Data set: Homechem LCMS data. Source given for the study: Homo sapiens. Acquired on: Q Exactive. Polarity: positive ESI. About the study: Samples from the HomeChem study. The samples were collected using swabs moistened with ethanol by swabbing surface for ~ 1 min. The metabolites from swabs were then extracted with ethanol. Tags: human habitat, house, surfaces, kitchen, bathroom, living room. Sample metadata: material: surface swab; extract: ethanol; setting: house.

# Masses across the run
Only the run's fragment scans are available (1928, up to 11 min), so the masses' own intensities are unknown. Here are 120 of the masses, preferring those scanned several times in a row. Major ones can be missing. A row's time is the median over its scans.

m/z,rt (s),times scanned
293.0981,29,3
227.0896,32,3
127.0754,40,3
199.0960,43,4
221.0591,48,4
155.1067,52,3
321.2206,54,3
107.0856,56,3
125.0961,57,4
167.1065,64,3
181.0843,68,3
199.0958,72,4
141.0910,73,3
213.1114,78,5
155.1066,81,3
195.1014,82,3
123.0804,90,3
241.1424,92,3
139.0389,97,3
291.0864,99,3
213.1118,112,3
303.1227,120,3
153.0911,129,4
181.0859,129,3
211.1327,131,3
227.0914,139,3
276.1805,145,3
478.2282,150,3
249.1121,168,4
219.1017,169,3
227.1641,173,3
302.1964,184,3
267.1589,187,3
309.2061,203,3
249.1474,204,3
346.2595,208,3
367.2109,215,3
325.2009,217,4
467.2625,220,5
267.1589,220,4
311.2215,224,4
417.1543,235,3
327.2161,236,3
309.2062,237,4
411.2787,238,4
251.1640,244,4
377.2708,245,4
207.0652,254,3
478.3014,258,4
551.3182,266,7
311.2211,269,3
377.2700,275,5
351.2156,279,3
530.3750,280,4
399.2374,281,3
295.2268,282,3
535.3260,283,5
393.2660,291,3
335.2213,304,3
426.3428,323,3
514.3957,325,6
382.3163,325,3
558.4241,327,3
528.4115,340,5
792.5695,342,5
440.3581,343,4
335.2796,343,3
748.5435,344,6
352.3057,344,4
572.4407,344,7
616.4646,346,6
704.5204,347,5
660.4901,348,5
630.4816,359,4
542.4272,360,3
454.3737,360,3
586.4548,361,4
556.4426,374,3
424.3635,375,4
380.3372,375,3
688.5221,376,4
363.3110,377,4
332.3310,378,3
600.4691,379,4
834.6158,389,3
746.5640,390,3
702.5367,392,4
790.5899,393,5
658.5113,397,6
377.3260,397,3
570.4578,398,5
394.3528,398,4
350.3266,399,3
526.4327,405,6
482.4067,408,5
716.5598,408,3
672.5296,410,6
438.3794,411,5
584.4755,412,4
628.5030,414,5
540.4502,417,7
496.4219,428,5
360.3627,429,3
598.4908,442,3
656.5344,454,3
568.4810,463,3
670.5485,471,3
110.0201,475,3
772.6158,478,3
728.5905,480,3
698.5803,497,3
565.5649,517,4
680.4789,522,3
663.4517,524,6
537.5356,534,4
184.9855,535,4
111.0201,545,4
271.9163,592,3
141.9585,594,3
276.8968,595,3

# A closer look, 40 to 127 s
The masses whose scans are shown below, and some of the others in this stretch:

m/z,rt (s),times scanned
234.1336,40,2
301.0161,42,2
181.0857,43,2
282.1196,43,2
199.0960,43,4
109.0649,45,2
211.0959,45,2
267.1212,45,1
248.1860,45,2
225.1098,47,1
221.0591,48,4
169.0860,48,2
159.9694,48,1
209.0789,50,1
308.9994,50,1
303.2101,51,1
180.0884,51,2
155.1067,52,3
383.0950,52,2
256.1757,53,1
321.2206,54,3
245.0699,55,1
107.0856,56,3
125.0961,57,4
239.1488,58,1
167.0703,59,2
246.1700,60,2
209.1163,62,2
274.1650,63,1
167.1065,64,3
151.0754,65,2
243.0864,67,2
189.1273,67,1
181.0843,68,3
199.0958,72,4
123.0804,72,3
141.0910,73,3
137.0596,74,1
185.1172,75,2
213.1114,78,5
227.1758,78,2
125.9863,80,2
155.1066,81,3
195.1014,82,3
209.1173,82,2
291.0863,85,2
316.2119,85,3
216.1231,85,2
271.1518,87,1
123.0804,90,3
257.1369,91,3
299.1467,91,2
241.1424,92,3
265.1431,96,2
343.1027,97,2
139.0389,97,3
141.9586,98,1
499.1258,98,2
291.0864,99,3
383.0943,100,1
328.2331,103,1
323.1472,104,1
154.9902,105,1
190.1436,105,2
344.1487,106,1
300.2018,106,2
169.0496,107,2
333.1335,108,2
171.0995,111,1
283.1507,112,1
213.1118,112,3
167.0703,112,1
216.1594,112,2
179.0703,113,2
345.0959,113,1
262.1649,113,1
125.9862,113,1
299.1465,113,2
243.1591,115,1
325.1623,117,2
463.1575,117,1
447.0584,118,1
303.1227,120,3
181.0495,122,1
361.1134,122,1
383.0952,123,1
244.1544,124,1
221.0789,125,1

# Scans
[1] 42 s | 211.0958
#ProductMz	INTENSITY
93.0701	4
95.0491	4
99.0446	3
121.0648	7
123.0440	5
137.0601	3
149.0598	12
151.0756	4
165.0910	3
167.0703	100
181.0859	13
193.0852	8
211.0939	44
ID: Ion formula probably C11H15O4+. A better scan would help confirm this. Estimated probability 0.72.
Peaks:
121.0648: C8H9O+ loss of C3H6O3
123.0440: C7H7O2+ loss of C4H8O2
149.0598: C9H9O2+ loss of C2H6O2
151.0756: C9H11O2+ loss of C2H4O2
167.0703: C9H11O3+ loss of C2H4O
181.0859: C10H13O3+ loss of CH2O
193.0852: C11H13O3+ loss of H2O

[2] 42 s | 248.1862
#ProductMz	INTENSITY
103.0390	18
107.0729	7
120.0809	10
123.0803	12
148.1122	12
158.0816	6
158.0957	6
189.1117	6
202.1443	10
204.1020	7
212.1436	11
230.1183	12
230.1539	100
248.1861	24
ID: Ion formula probably C12H26NO4+. A better scan would help confirm this.

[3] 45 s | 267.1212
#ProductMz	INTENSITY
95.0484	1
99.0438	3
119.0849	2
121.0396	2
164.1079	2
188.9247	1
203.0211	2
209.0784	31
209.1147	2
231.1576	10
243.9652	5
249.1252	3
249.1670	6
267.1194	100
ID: Ion formula probably C12H20NaO5+. A better scan would help confirm this. Estimated probability 0.70.
Peaks:
95.0484: C6H7O+
99.0438: C5H7O2+
119.0849: C9H11+
209.0784: C9H14NaO4+ loss of C3H6O
209.1147: C10H18NaO3+ loss of C2H2O2
267.1194: C12H20NaO5+ (precursor)

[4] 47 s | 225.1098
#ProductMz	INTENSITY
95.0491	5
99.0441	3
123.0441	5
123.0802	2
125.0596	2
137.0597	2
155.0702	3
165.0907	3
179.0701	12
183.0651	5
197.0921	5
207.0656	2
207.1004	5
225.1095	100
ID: Ion formula probably C10H18NaO4+. A better scan would help confirm this. Estimated probability 0.76.
Peaks:
95.0491: C6H7O+
99.0441: C5H7O2+
123.0441: C7H7O2+
123.0802: C8H11O+
125.0596: C7H9O2+
137.0597: C8H9O2+
155.0702: C8H11O3+
165.0907: C10H13O2+
225.1095: C10H18NaO4+ (precursor)

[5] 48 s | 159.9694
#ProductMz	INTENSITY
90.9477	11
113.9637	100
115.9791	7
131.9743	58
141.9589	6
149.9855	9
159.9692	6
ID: Likely inorganic or metal-containing ion. Estimated probability 0.80.

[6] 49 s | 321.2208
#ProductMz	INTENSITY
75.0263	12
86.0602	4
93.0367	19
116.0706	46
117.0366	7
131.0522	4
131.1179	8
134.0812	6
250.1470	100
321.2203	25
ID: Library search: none. Tentative formulas, best first: C15H33N2O3S+ 0.11. Low-mass fragments fit 134.0812 C5H12NO3+, 131.1179 C6H15N2O+, 116.0706 C5H10NO2+.

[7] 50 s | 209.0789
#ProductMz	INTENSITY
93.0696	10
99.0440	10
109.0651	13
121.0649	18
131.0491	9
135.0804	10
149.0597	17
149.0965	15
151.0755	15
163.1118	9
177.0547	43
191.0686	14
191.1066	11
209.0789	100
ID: Likely formula C9H14O4 ([M+Na]+, ion C9H14NaO4+). Another ion of the same compound would help confirm this. Estimated probability 0.79.
Peaks:
93.0696: C7H9+
99.0440: C5H7O2+
109.0651: C7H9O+
121.0649: C8H9O+
131.0491: C9H7O+
135.0804: C9H11O+
149.0597: C9H9O2+
151.0755: C9H11O2+
191.0686: C9H12NaO3+ loss of H2O
209.0789: C9H14NaO4+ (precursor)

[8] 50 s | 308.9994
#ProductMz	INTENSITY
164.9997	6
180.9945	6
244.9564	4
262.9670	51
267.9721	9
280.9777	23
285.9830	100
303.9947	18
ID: Likely inorganic or metal-containing ion. Estimated probability 0.80.

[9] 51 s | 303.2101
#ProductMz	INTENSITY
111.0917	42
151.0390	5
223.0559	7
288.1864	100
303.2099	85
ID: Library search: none. Tentative formulas, best first: C15H31N2O2S+ 0.18. Low-mass fragments fit 111.0917 C6H11N2+.

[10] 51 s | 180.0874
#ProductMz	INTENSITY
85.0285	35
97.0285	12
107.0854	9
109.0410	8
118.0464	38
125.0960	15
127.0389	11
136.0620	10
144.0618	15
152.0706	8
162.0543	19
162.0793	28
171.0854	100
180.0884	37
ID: Ion formula probably C7H10N5O+. A better scan would help confirm this.

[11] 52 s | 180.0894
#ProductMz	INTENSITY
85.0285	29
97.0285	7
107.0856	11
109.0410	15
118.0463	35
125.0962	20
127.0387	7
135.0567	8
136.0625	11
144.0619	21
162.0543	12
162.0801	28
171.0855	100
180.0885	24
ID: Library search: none. Formula: undetermined. Low-mass fragments fit 107.0856 C8H11+.

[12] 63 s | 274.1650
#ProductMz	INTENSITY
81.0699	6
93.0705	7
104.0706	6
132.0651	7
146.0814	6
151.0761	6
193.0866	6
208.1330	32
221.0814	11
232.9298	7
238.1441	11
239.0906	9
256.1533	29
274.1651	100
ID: Ion formula probably C13H24NO5+. Estimated probability 0.82.
Peaks:
81.0699: C6H9+
93.0705: C7H9+
104.0706: C4H10NO2+
132.0651: C5H10NO3+
146.0814: C6H12NO3+
193.0866: C11H13O3+
208.1330: C12H18NO2+
238.1441: C13H20NO3+ loss of 2 H2O
274.1651: C13H24NO5+ (precursor)

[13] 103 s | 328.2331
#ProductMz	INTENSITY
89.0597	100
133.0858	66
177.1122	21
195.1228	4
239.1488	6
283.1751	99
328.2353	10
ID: [M+NH4]+ of C14H30O7; best candidate, uncertain: CCOCCOCCOCCOCCOCCOCCO. Estimated probability 0.63. Likely class: Organooxygen compounds.
Peaks:
89.0597: C4H9O2+
133.0858: C6H13O3+
177.1122: C8H17O4+
195.1228: C8H19O5+
239.1488: C10H23O6+ loss of C4H11NO
283.1751: C12H27O7+ loss of C2H7N
328.2353: C14H34NO7+ (precursor)
Candidates for C14H30O7 [M+NH4]+, with the chance of each:
CCOCCOCCOCCOCCOCCOCCO 63%
not listed 37%

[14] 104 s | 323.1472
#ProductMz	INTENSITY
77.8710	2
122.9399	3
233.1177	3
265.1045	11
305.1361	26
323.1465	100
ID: Ion formula probably C15H24NaO6+. A better scan would help confirm this. Estimated probability 0.82.
Peaks:
233.1177: C14H17O3+
265.1045: C12H18NaO5+ loss of C3H6O
305.1361: C15H22NaO5+ loss of H2O
323.1465: C15H24NaO6+ (precursor)

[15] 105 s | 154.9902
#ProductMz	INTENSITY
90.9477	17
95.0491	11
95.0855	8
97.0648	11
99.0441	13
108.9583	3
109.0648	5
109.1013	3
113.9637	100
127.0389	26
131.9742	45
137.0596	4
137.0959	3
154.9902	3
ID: Reads as iron adduct ion (FeC4H7N2O+). Estimated probability 0.92.

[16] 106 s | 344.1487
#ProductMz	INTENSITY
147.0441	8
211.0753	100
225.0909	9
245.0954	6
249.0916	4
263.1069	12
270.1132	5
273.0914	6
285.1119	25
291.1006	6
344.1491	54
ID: Ion formula probably C19H22NO5+. Estimated probability 0.84.
Peaks:
147.0441: C9H7O2+
211.0753: C14H11O2+
225.0909: C15H13O2+
245.0954: C18H13O+
263.1069: C18H15O2+
270.1132: C16H16NO3+ loss of C3H6O2
273.0914: C19H13O2+
285.1119: C17H17O4+ loss of C2H5NO
291.1006: C19H15O3+ loss of 2 H2O + NH3
344.1491: C19H22NO5+ (precursor)

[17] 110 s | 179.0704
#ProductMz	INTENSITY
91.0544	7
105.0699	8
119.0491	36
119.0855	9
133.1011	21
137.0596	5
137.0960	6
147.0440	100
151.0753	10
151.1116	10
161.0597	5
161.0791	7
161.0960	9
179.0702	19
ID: [M+H]+ of C10H10O3; a weak lead is Methyl 4-hydroxycinnamate, COC(=O)C=Cc1ccc(O)cc1 or something close to it. Estimated probability 0.54.
Peaks:
91.0544: C7H7+ loss of C3H4O3
105.0699: C8H9+ loss of C2H2O3
119.0491: C8H7O+ loss of C2H4O2
137.0596: C8H9O2+ loss of C2H2O
147.0440: C9H7O2+ loss of CH4O
151.0753: C9H11O2+ loss of CO
161.0597: C10H9O2+ loss of H2O
179.0702: C10H11O3+ (precursor)
Candidates for C10H10O3 [M+H]+, with the chance of each:
Methyl 4-hydroxycinnamate, COC(=O)C=Cc1ccc(O)cc1 34%
Coniferyl aldehyde, COc1cc(C=CC=O)ccc1O 7%
not listed 59%

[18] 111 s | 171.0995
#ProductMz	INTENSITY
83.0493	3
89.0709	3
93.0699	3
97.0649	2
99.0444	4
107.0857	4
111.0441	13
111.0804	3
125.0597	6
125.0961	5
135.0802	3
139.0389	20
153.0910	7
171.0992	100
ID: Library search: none. Formula: undetermined. Low-mass fragments fit 125.0597 C7H9O2+, 111.0441 C6H7O2+, 99.0444 C5H7O2+, 97.0649 C6H9O+.

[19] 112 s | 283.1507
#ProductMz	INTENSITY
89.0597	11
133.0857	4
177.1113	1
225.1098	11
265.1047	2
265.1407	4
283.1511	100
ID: Likely formula C13H24O5 ([M+Na]+, ion C13H24NaO5+). Estimated probability 0.74.
Peaks:
89.0597: C4H9O2+
133.0857: C6H13O3+
177.1113: C8H17O4+
225.1098: C10H18NaO4+ loss of C3H6O
265.1407: C13H22NaO4+ loss of H2O
283.1511: C13H24NaO5+ (precursor)

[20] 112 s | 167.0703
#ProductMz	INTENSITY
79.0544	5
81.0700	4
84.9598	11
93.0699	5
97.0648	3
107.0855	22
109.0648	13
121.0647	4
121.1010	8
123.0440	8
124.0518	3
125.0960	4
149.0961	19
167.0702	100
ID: Likely formula C9H10O3 ([M+H]+, ion C9H11O3+). Estimated probability 0.85.
Peaks:
79.0544: C6H7+ loss of C3H4O3
81.0700: C6H9+ loss of C3H2O3
93.0699: C7H9+ loss of C2H2O3
97.0648: C6H9O+ loss of C3H2O2
109.0648: C7H9O+ loss of C2H2O2
121.0647: C8H9O+ loss of CH2O2
123.0440: C7H7O2+ loss of C2H4O
124.0518: C7H8O2+•
167.0702: C9H11O3+ (precursor)

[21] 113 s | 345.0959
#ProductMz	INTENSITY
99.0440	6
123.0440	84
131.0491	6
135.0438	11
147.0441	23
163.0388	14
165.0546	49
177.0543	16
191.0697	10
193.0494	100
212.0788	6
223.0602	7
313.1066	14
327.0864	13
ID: Likely formula C18H16O7 ([M+H]+, ion C18H17O7+). Estimated probability 0.83.
Peaks:
99.0440: C5H7O2+
123.0440: C7H7O2+
131.0491: C9H7O+
135.0438: C8H7O2+
147.0441: C9H7O2+
163.0388: C9H7O3+
165.0546: C9H9O3+
177.0543: C10H9O3+
191.0697: C11H11O3+
193.0494: C10H9O4+
223.0602: C11H11O5+
327.0864: C18H15O6+ loss of H2O

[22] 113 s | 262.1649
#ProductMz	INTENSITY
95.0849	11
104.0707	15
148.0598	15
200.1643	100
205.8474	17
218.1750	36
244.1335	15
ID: Ion formula probably C12H24NO5+. Estimated probability 0.70.
Peaks:
95.0849: C7H11+
104.0707: C4H10NO2+
148.0598: C5H10NO4+
200.1643: C11H22NO2+ loss of CH2O3
218.1750: C11H24NO3+ loss of CO2

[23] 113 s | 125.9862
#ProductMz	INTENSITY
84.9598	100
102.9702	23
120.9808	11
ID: Reads as calcium adduct ion (CaC3H4NO2+). Estimated probability 0.65.

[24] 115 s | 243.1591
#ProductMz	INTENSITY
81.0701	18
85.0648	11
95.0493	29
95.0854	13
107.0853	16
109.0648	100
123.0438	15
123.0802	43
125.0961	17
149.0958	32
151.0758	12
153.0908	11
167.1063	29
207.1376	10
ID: Likely formula C13H22O4 ([M+H]+, ion C13H23O4+). Estimated probability 0.80.
Peaks:
81.0701: C6H9+
85.0648: C5H9O+
95.0493: C6H7O+
95.0854: C7H11+
107.0853: C8H11+
109.0648: C7H9O+
123.0438: C7H7O2+
123.0802: C8H11O+
125.0961: C8H13O+
149.0958: C10H13O+
153.0908: C9H13O2+ loss of C4H10O2
167.1063: C10H15O2+ loss of C3H8O2
207.1376: C13H19O2+ loss of 2 H2O

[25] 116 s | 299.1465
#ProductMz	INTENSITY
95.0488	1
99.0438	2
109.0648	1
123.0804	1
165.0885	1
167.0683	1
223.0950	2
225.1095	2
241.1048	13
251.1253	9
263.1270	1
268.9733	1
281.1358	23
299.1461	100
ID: Likely formula C13H24O6 ([M+Na]+, ion C13H24NaO6+). Estimated probability 0.88.
Peaks:
95.0488: C6H7O+
99.0438: C5H7O2+
109.0648: C7H9O+
123.0804: C8H11O+
165.0885: C8H14NaO2+
167.0683: C7H12NaO3+
223.0950: C10H16NaO4+ loss of C3H8O2
225.1095: C10H18NaO4+ loss of C3H6O2
241.1048: C10H18NaO5+ loss of C3H6O
251.1253: C12H20NaO4+ loss of CH4O2
281.1358: C13H22NaO5+ loss of H2O
299.1461: C13H24NaO6+ (precursor)

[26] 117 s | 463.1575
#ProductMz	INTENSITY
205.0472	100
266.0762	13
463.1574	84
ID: [M+Na]+ of C21H28O10; best candidate, uncertain: COc1cc(C(O)C(CO)Oc2c(OC)cc(C(O)C(O)CO)cc2OC)ccc1O. Estimated probability 0.59.
Peaks:
205.0472: C9H10NaO4+
266.0762: C11H15NaO6+•
463.1574: C21H28NaO10+ (precursor)
Candidates for C21H28O10 [M+Na]+, with the chance of each:
COc1cc(C(O)C(CO)Oc2c(OC)cc(C(O)C(O)CO)cc2OC)ccc1O 59%
not listed 41%

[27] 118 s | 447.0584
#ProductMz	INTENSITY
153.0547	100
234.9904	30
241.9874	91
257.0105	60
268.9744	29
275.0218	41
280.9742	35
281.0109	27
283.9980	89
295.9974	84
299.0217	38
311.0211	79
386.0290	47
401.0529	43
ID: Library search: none. Tentative formulas, best first: C17H19O12S+ 0.19. Mass differences fit CH2O2 to 401.0529. Low-mass fragments fit 153.0547 C8H9O3+.

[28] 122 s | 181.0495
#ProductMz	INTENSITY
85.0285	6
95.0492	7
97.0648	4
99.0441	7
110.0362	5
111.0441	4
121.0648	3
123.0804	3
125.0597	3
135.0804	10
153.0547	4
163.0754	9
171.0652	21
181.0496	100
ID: The ion is C9H9O4+. Estimated probability 1.00.
Peaks:
85.0285: C4H5O2+ loss of C5H4O2
95.0492: C6H7O+ loss of C3H2O3
97.0648: C6H9O+ loss of C3O3
99.0441: C5H7O2+ loss of C4H2O2
110.0362: C6H6O2+•
111.0441: C6H7O2+ loss of C3H2O2
125.0597: C7H9O2+ loss of C2O2
153.0547: C8H9O3+ loss of CO
181.0496: C9H9O4+ (precursor)

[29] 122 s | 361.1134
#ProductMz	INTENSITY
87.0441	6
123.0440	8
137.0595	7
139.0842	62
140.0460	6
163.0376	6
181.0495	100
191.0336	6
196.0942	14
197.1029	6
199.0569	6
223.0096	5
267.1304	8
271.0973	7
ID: Likely formula C15H20O10 ([M+H]+, ion C15H21O10+). Estimated probability 0.82.
Peaks:
87.0441: C4H7O2+
123.0440: C7H7O2+
137.0595: C8H9O2+
181.0495: C9H9O4+
191.0336: C10H7O4+
197.1029: C7H17O6+

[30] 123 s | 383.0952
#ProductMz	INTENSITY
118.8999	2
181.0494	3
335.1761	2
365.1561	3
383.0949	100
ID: Appears at about the same time as scan 29, and together they fit one molecule, C15H20O10, as [M+H]+ there and [M+Na]+ here. The ion is then C15H20NaO10+.

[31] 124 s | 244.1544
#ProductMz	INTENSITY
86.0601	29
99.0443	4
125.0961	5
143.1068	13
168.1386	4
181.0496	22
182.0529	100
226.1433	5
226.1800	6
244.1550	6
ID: Ion formula probably C12H22NO4+. Another ion of the same compound would help confirm this. Much of the strong signal is not assigned to this ion.

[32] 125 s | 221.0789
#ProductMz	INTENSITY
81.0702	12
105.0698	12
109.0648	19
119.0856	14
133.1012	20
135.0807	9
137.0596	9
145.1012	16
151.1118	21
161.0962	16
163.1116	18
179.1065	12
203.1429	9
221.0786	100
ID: Likely formula C10H14O4 ([M+Na]+, ion C10H14NaO4+). Estimated probability 0.90.
Peaks:
81.0702: C6H9+
105.0698: C8H9+
109.0648: C7H9O+
119.0856: C9H11+
135.0807: C9H11O+ loss of CH3NaO3
137.0596: C8H9O2+ loss of C2H5NaO2
221.0786: C10H14NaO4+ (precursor)

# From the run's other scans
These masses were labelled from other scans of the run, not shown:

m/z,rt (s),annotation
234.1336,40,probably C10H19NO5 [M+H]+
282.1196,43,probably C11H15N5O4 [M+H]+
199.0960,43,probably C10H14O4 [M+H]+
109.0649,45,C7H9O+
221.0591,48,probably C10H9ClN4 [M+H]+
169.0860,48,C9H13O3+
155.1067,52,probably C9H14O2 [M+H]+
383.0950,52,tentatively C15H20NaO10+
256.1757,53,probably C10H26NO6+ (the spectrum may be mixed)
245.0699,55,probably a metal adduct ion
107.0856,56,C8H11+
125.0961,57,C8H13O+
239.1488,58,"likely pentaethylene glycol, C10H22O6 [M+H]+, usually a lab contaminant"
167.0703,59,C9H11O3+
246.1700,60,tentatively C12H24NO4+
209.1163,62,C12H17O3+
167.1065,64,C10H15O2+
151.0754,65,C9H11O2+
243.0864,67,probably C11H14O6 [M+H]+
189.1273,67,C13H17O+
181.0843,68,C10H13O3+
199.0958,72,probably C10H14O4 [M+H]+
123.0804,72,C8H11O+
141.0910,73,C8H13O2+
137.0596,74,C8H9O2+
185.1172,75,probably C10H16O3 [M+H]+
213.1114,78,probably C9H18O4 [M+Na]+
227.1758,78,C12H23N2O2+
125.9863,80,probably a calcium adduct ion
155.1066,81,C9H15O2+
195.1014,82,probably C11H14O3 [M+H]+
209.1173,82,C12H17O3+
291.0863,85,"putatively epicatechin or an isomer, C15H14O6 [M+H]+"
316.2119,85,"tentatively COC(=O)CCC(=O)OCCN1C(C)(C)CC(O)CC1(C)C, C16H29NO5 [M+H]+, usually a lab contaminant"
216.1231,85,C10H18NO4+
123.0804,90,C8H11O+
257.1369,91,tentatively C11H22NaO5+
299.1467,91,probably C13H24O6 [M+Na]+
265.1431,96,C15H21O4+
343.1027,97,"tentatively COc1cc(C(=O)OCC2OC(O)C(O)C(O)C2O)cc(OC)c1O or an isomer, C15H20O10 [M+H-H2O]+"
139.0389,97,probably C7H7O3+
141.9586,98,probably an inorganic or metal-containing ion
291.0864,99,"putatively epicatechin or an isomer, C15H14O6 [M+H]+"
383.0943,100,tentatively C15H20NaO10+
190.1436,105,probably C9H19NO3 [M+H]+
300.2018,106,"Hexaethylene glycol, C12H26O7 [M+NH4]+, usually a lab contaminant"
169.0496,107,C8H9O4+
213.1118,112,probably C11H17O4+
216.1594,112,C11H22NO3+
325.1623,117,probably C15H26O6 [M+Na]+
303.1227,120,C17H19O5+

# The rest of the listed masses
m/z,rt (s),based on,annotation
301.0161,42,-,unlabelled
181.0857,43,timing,probably [M+H-H2O]+ of the molecule that gives 199.0960 (C10H14O4)
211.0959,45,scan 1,tentatively C11H15O4+
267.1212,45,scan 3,tentatively C12H20NaO5+
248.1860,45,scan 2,tentatively C12H26NO4+
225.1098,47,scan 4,tentatively C10H18NaO4+
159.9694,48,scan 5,probably an inorganic or metal-containing ion
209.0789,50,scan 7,probably C9H14O4 [M+Na]+
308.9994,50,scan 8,probably an inorganic or metal-containing ion
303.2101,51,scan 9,unlabelled
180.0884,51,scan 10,tentatively C7H10N5O+
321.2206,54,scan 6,unlabelled
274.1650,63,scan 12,tentatively C13H24NO5+
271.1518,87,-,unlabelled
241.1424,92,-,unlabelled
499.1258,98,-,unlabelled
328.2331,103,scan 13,"tentatively CCOCCOCCOCCOCCOCCOCCO, C14H30O7 [M+NH4]+, usually a lab contaminant"
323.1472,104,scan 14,tentatively C15H24NaO6+
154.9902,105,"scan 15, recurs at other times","probably an iron adduct ion (perhaps background, or a peak's tail)"
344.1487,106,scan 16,tentatively C19H22NO5+
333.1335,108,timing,probably [2M+H]+ of the molecule that gives 167.0703 (C9H10O3)
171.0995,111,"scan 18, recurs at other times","unlabelled (perhaps background, or a peak's tail)"
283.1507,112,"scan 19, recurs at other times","probably C13H24O5 [M+Na]+ (perhaps background, or a peak's tail)"
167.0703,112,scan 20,probably C9H10O3 [M+H]+
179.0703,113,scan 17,"tentatively Methyl 4-hydroxycinnamate or an isomer, C10H10O3 [M+H]+"
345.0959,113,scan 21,probably C18H16O7 [M+H]+
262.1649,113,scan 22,tentatively C12H24NO5+
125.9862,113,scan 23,probably a calcium adduct ion
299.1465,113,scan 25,probably C13H24O6 [M+Na]+
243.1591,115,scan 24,probably C13H22O4 [M+H]+
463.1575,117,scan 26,"tentatively COc1cc(C(O)C(CO)Oc2c(OC)cc(C(O)C(O)CO)cc2OC)ccc1O, C21H28O10 [M+Na]+"
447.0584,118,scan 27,unlabelled
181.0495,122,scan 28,C9H9O4+
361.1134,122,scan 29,probably C15H20O10 [M+H]+
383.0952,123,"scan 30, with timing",probably [M+Na]+ of the molecule that gives 361.1134 (C15H20O10)
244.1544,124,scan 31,tentatively C12H22NO4+ (the spectrum may be mixed)
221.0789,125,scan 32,probably C10H14O4 [M+Na]+

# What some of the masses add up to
- At 43 s, 2 masses probably come from one molecule, C10H14O4: 199.0960 [M+H]+ and 181.0857 [M+H-H2O]+.
- At 112 s, 2 masses probably come from one molecule, C9H10O3: 167.0703 [M+H]+ and 333.1335 [2M+H]+.
- At 122 s, 2 masses probably come from one molecule, C15H20O10: 361.1134 [M+H]+ and 383.0952 [M+Na]+.